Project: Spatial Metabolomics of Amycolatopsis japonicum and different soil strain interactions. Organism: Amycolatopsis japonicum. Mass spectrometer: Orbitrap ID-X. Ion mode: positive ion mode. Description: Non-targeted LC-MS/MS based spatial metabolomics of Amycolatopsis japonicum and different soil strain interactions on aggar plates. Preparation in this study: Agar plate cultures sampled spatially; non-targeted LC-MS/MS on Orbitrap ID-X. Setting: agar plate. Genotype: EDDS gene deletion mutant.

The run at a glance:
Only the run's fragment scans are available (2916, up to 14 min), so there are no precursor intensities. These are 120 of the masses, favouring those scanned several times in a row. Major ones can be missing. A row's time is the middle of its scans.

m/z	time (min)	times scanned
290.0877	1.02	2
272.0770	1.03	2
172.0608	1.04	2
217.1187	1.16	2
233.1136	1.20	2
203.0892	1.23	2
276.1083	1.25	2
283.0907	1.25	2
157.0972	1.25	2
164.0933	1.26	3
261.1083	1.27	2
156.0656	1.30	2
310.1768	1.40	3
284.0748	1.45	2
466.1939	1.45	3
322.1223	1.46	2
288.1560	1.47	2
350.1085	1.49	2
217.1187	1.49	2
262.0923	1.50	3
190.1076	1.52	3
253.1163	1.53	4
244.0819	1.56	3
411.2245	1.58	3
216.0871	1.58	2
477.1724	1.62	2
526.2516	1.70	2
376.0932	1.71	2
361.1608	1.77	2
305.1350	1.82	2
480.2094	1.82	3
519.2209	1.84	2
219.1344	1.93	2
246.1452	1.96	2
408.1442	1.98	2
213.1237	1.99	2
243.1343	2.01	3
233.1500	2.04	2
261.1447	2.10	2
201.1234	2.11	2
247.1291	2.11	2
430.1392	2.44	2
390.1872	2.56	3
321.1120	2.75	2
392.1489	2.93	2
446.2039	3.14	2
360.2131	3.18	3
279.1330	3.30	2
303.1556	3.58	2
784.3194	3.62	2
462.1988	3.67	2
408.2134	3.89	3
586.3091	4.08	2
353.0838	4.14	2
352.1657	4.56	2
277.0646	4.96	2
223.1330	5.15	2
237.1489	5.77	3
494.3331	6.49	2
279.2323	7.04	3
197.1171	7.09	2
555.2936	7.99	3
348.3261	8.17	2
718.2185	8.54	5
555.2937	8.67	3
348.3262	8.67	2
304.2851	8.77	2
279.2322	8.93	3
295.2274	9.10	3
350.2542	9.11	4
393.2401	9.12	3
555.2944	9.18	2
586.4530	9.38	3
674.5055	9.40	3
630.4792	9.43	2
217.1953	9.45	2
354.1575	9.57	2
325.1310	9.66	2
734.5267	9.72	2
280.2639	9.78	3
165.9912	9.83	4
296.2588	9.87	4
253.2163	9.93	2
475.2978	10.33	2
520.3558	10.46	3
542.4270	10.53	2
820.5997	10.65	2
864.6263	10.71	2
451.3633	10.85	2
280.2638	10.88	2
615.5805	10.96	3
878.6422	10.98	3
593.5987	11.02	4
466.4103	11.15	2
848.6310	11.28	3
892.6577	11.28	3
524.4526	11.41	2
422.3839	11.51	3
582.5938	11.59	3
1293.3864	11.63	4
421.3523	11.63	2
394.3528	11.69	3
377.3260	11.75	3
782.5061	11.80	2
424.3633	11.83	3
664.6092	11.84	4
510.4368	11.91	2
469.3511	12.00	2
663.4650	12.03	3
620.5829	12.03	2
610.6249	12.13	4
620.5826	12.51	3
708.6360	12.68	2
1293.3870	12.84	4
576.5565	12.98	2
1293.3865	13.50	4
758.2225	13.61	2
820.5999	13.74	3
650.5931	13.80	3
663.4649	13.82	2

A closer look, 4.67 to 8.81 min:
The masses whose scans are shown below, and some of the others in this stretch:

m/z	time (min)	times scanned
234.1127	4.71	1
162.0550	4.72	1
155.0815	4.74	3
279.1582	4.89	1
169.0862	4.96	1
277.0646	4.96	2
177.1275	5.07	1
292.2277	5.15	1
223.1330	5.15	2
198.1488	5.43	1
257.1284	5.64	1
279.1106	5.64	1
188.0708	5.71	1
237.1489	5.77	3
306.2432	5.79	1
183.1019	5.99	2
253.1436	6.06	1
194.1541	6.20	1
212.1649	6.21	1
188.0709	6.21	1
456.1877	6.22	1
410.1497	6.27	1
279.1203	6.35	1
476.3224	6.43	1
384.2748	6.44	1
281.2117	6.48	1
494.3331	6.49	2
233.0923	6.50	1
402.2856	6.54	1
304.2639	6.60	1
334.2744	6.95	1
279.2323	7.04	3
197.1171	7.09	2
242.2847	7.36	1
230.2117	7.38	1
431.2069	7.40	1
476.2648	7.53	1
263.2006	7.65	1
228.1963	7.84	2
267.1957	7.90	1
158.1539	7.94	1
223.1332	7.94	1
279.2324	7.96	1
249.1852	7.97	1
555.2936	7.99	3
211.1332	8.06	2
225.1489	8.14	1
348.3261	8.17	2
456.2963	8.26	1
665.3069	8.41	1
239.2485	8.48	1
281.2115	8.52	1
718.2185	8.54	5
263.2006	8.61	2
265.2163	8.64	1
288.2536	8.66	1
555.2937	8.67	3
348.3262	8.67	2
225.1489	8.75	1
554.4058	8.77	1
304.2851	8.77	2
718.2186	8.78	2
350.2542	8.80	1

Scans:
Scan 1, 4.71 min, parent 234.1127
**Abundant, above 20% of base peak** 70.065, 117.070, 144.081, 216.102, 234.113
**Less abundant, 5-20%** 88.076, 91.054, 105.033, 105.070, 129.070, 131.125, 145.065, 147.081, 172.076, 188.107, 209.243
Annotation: Composition C13H16NO3+; not identified further.
Peak formulas, by exact mass:
70.065: C4H8N+
88.076: C4H10NO+
91.054: C7H7+
105.033: C7H5O+
105.070: C8H9+
117.070: C9H9+
129.070: C10H9+
144.081: C10H10N+ (loss of C3H6O3)
145.065: C10H9O+ (loss of C3H7NO2)
147.081: C10H11O+ (loss of C3H5NO2)
172.076: C11H10NO+ (loss of C2H6O2)
188.107: C12H14NO+ (loss of CH2O2)
216.102: C13H14NO2+ (loss of H2O)
234.113: C13H16NO3+ (precursor)

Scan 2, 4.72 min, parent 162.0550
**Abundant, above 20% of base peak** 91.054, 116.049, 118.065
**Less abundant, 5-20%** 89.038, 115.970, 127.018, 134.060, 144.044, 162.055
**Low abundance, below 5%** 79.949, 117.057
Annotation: Level 2: Indole-3-carboxylic acid | C9H7NO2 | [M+H]+ | O=C(O)c1c[nH]c2ccccc12. Compound class: Organoheterocyclic compounds / Indoles and derivatives.
Peak formulas, by exact mass:
89.038: C7H5+ (loss of C2H3NO2)
91.054: C7H7+ (loss of C2HNO2)
116.049: C8H6N+ (loss of CH2O2)
118.065: C8H8N+ (loss of CO2)
134.060: C8H8NO+ (loss of CO)
144.044: C9H6NO+ (loss of H2O)
162.055: C9H8NO2+ (precursor)

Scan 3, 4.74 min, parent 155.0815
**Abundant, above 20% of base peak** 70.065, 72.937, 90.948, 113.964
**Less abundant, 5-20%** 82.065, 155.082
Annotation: Tentative composition C7H11N2O2+. Some main peaks are unassigned, so the spectrum may be mixed.

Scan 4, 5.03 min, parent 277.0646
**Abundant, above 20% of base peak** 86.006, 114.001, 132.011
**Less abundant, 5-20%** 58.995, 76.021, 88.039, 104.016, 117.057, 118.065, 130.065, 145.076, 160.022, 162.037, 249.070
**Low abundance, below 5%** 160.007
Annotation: Ion C13H13N2O3S+, likely [M+H]+ of C13H12N2O3S; structure open.
Peak formulas, by exact mass:
58.995: C2H3S+
76.021: C2H6NS+
86.006: C3H4NS+
88.039: C3H6NO2+
104.016: C3H6NOS+
114.001: C4H4NOS+
118.065: C8H8N+
130.065: C9H8N+
132.011: C4H6NO2S+
145.076: C9H9N2+
160.022: C9H6NS+
162.037: C9H8NS+
Structure candidates for C13H12N2O3S [M+H]+, most likely first:
O=C(O)C1CSC(c2c[nH]c3ccccc23)C(=O)N1 (in silico): 9%
O=C(O)C1CSC(=O)C(c2c[nH]c3ccccc23)N1 (in silico): 4%
none of these: 87%

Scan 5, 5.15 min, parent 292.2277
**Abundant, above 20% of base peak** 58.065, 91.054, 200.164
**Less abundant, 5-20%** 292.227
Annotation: Ion C18H30NO2+, likely [M]+ of C18H30NO2; structure open. Class: Benzene and substituted derivatives.
Peak formulas, by exact mass:
58.065: C3H8N+
91.054: C7H7+
200.164: C11H22NO2+ (loss of C7H8)
292.227: C18H30NO2+ (precursor)
Structure candidates for C18H30NO2 [M]+, most likely first:
C[N+](C)(CCCCCCCCC(=O)O)Cc1ccccc1 (in silico): 13%
none of these: 87%

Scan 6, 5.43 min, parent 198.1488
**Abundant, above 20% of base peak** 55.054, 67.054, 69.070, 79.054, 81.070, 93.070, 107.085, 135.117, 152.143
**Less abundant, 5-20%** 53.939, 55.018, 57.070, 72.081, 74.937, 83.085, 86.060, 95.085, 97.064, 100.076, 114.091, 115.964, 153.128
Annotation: Composition C11H20NO2+; not identified further.
Peak formulas, by exact mass:
55.018: C3H3O+
55.054: C4H7+
57.070: C4H9+
67.054: C5H7+
69.070: C5H9+
72.081: C4H10N+
79.054: C6H7+
81.070: C6H9+
83.085: C6H11+
86.060: C4H8NO+
93.070: C7H9+
95.085: C7H11+
97.064: C6H9O+
100.076: C5H10NO+ (loss of C6H10O)
107.085: C8H11+ (loss of C3H9NO2)
114.091: C6H12NO+ (loss of C5H8O)
135.117: C10H15+ (loss of CH5NO2)
152.143: C10H18N+ (loss of CH2O2)
153.128: C10H17O+ (loss of CH3NO)

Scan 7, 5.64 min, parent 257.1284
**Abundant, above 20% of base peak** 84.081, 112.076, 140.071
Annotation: Composition C15H17N2O2+; not identified further.
Peak formulas, by exact mass:
84.081: C5H10N+
112.076: C6H10NO+
140.071: C7H10NO2+

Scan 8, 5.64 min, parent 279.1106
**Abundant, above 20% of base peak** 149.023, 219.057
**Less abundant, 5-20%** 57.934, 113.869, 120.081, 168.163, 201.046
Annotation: Composition C15H16N2NaO2+; not identified further. This ion alone may not settle the call. Some main peaks are unassigned, so the spectrum may be mixed.

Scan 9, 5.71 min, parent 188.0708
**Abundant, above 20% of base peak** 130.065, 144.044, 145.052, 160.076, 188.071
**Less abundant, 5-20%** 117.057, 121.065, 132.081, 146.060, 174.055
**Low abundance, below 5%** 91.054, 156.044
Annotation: Composition C11H10NO2+; not identified further.
Peak formulas, by exact mass:
91.054: C7H7+ (loss of C4H3NO2)
117.057: C8H7N+•
121.065: C8H9O+ (loss of C3HNO)
130.065: C9H8N+ (loss of C2H2O2)
132.081: C9H10N+ (loss of C2O2)
144.044: C9H6NO+ (loss of C2H4O)
145.052: C9H7NO+•
146.060: C9H8NO+ (loss of C2H2O)
156.044: C10H6NO+ (loss of CH4O)
160.076: C10H10NO+ (loss of CO)
174.055: C10H8NO2+ (loss of CH2)
188.071: C11H10NO2+ (precursor)

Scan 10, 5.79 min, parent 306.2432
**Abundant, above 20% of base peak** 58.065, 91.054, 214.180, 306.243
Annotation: Ion C19H32NO2+, likely [M]+ of C19H32NO2; structure open. Class: Benzene and substituted derivatives.
Peak formulas, by exact mass:
58.065: C3H8N+
91.054: C7H7+
214.180: C12H24NO2+ (loss of C7H8)
306.243: C19H32NO2+ (precursor)
Structure candidates for C19H32NO2 [M]+, most likely first:
C[N+](C)(CCCCCCCCCC(=O)O)Cc1ccccc1 (in silico): 21%
none of these: 79%

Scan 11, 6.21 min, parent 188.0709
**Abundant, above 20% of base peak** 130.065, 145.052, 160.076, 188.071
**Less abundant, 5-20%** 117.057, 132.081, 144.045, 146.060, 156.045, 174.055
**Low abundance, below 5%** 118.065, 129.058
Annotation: Composition C11H10NO2+; not identified further.
Peak formulas, by exact mass:
117.057: C8H7N+•
118.065: C8H8N+ (loss of C3H2O2)
130.065: C9H8N+ (loss of C2H2O2)
132.081: C9H10N+ (loss of C2O2)
144.045: C9H6NO+ (loss of C2H4O)
145.052: C9H7NO+•
146.060: C9H8NO+ (loss of C2H2O)
156.045: C10H6NO+ (loss of CH4O)
160.076: C10H10NO+ (loss of CO)
174.055: C10H8NO2+ (loss of CH2)
188.071: C11H10NO2+ (precursor)

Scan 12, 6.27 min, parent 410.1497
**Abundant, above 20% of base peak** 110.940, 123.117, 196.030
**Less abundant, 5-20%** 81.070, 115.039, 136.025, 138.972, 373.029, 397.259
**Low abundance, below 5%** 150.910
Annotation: Fragments with one fitting formula: 115.039 C5H7O3+, 81.070 C6H9+.

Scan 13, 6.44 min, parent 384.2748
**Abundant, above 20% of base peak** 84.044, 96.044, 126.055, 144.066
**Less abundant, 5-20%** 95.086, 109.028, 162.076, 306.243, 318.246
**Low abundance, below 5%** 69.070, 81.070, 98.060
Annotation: Composition C21H38NO5+; not identified further. Class: Organooxygen compounds.
Peak formulas, by exact mass:
69.070: C5H9+
81.070: C6H9+
84.044: C4H6NO+
95.086: C7H11+
96.044: C5H6NO+
98.060: C5H8NO+
109.028: C6H5O2+
126.055: C6H8NO2+
144.066: C6H10NO3+
162.076: C6H12NO4+
306.243: C19H32NO2+ (loss of C2H6O3)

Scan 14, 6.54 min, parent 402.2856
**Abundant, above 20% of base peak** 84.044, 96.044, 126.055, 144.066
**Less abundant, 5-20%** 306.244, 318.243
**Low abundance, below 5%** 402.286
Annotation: Composition C21H40NO6+; not identified further. Class: Organooxygen compounds.
Peak formulas, by exact mass:
84.044: C4H6NO+
96.044: C5H6NO+
126.055: C6H8NO2+
144.066: C6H10NO3+
318.243: C20H32NO2+
402.286: C21H40NO6+ (precursor)

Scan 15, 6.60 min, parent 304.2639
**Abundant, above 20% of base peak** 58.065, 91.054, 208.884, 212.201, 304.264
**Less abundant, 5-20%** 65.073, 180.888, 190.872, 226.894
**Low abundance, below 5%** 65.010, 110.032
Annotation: Ion C20H34NO+, likely [M]+ of C20H34NO; structure open. Class: Benzene and substituted derivatives.
Peak formulas, by exact mass:
58.065: C3H8N+
91.054: C7H7+
212.201: C13H26NO+ (loss of C7H8)
304.264: C20H34NO+ (precursor)
Structure candidates for C20H34NO [M]+, most likely first:
CC(=O)CCCCCCCCC[N+](C)(C)Cc1ccccc1 (in silico): 22%
none of these: 78%

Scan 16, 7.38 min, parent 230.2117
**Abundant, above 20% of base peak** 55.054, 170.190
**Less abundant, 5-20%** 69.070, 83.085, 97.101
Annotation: Ion C13H28NO2+, likely [M+H]+ of C13H27NO2; structure open. Class: Carboxylic acids and derivatives.
Peak formulas, by exact mass:
55.054: C4H7+
69.070: C5H9+
83.085: C6H11+
97.101: C7H13+
170.190: C11H24N+ (loss of C2H4O2)

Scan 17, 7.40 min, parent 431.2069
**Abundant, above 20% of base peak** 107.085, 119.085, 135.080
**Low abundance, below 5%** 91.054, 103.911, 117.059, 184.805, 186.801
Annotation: Composition C24H31O7+; not identified further.
Peak formulas, by exact mass:
91.054: C7H7+
107.085: C8H11+
119.085: C9H11+
135.080: C9H11O+

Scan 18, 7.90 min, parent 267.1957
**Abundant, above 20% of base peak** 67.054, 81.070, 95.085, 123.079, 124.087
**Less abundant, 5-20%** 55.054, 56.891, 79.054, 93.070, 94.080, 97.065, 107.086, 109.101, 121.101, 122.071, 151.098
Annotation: Composition C16H27O3+; not identified further.
Peak formulas, by exact mass:
55.054: C4H7+
67.054: C5H7+
79.054: C6H7+
81.070: C6H9+
93.070: C7H9+
95.085: C7H11+
97.065: C6H9O+
107.086: C8H11+
109.101: C8H13+
121.101: C9H13+

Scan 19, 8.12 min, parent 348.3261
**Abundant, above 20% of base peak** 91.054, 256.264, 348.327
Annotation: Ion C23H42NO+, likely [M]+ of C23H42NO; structure open. Class: Benzene and substituted derivatives.
Peak formulas, by exact mass:
91.054: C7H7+
256.264: C16H34NO+ (loss of C7H8)
348.327: C23H42NO+ (precursor)
Structure candidates for C23H42NO [M]+, most likely first:
CCCCCCCCCCCCC(O)C[N+](C)(C)Cc1ccccc1 (in silico): 16%
none of these: 84%

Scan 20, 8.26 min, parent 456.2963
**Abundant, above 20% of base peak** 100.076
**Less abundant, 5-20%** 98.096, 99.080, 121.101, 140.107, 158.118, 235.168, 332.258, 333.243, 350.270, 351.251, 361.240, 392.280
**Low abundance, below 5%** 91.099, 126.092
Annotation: Tentative composition C24H42NO7+.
Peak formulas, by exact mass:
98.096: C6H12N+
99.080: C6H11O+
100.076: C5H10NO+
121.101: C9H13+
126.092: C7H12NO+
140.107: C8H14NO+
158.118: C8H16NO2+
235.168: C15H23O2+
332.258: C21H34NO2+
333.243: C21H33O3+
350.270: C21H36NO3+
392.280: C23H38NO4+ (loss of CH2O2 + H2O)

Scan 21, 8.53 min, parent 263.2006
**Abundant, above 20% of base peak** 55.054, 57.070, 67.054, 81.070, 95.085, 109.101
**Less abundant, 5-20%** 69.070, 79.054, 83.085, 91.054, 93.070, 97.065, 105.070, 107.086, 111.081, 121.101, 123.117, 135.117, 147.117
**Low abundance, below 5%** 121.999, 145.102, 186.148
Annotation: Composition C17H27O2+; not identified further. Class: Fatty Acyls.
Peak formulas, by exact mass:
55.054: C4H7+
57.070: C4H9+
67.054: C5H7+
69.070: C5H9+
79.054: C6H7+
81.070: C6H9+
83.085: C6H11+
91.054: C7H7+
93.070: C7H9+
95.085: C7H11+
97.065: C6H9O+
105.070: C8H9+
107.086: C8H11+
109.101: C8H13+
111.081: C7H11O+
121.101: C9H13+
123.117: C9H15+
135.117: C10H15+
145.102: C11H13+
147.117: C11H15+

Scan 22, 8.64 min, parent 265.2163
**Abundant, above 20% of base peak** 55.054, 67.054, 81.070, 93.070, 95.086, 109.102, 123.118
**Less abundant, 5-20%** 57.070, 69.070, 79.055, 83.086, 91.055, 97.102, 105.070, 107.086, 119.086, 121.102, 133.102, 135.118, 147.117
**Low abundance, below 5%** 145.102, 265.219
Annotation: Composition C17H29O2+; not identified further. Class: Fatty Acyls.
Peak formulas, by exact mass:
55.054: C4H7+
57.070: C4H9+
67.054: C5H7+
69.070: C5H9+
79.055: C6H7+
81.070: C6H9+
83.086: C6H11+
91.055: C7H7+
93.070: C7H9+
95.086: C7H11+
97.102: C7H13+
105.070: C8H9+
107.086: C8H11+
109.102: C8H13+
119.086: C9H11+
121.102: C9H13+
123.118: C9H15+
133.102: C10H13+
145.102: C11H13+
147.117: C11H15+
265.219: C17H29O2+ (precursor)

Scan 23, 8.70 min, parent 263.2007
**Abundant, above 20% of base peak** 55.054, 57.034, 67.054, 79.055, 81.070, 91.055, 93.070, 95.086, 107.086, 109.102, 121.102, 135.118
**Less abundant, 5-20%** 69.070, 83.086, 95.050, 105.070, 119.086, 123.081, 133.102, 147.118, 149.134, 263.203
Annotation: Composition C17H27O2+; not identified further. Class: Fatty Acyls.
Peak formulas, by exact mass:
55.054: C4H7+
57.034: C3H5O+
67.054: C5H7+
69.070: C5H9+
79.055: C6H7+
81.070: C6H9+
83.086: C6H11+
91.055: C7H7+
93.070: C7H9+
95.050: C6H7O+
95.086: C7H11+
105.070: C8H9+
107.086: C8H11+
109.102: C8H13+
119.086: C9H11+
121.102: C9H13+
123.081: C8H11O+
133.102: C10H13+
263.203: C17H27O2+ (precursor)

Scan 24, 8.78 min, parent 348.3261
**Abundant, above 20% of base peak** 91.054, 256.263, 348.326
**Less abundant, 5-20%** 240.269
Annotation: Composition C23H42NO+; not identified further. Class: Benzene and substituted derivatives.
Peak formulas, by exact mass:
91.054: C7H7+
240.269: C16H34N+
256.263: C16H34NO+ (loss of C7H8)
348.326: C23H42NO+ (precursor)

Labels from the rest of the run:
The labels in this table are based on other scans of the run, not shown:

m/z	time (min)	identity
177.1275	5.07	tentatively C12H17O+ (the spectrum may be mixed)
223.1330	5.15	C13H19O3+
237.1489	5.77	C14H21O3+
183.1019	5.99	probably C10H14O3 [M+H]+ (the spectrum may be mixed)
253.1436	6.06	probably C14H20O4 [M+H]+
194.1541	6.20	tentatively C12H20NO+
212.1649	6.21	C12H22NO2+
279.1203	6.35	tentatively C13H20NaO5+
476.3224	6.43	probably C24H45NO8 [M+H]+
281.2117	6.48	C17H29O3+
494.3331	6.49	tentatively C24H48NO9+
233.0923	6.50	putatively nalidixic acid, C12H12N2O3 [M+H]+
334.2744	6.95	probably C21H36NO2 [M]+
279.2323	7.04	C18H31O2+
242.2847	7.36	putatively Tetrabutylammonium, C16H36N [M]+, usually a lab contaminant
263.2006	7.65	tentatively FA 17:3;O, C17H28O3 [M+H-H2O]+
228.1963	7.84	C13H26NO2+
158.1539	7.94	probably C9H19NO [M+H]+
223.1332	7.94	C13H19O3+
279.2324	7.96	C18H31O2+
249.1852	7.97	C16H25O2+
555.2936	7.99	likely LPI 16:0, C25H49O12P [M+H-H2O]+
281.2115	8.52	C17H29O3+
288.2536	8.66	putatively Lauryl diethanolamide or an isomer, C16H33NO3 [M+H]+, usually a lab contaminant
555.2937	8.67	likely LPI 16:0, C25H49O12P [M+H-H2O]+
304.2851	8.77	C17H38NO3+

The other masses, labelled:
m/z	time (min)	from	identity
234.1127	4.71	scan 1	C13H16NO3+
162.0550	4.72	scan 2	putatively Indole-3-carboxylic acid, C9H7NO2 [M+H]+
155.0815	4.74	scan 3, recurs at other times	tentatively C7H11N2O2+ (the spectrum may be mixed) (perhaps background, or a peak's tail)
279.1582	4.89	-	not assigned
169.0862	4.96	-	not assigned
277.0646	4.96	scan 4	probably C13H12N2O3S [M+H]+
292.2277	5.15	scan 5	probably C18H30NO2 [M]+
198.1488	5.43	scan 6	C11H20NO2+
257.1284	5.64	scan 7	C15H17N2O2+
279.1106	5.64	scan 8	probably C15H16N2NaO2+ (the spectrum may be mixed)
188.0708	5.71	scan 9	C11H10NO2+
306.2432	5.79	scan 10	probably C19H32NO2 [M]+
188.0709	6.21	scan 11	C11H10NO2+
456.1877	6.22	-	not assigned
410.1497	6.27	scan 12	not assigned
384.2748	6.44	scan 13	C21H38NO5+
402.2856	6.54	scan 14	C21H40NO6+
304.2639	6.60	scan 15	probably C20H34NO [M]+
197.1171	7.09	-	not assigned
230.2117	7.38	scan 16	probably C13H27NO2 [M+H]+
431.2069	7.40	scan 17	C24H31O7+
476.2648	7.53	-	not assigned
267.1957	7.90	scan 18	C16H27O3+
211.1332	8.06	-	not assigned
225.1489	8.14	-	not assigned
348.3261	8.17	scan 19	probably C23H42NO [M]+
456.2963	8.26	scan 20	tentatively C24H42NO7+
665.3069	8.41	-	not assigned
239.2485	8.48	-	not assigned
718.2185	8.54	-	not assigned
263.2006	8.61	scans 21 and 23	C17H27O2+
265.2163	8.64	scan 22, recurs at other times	C17H29O2+ (perhaps background, or a peak's tail)
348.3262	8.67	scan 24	C23H42NO+
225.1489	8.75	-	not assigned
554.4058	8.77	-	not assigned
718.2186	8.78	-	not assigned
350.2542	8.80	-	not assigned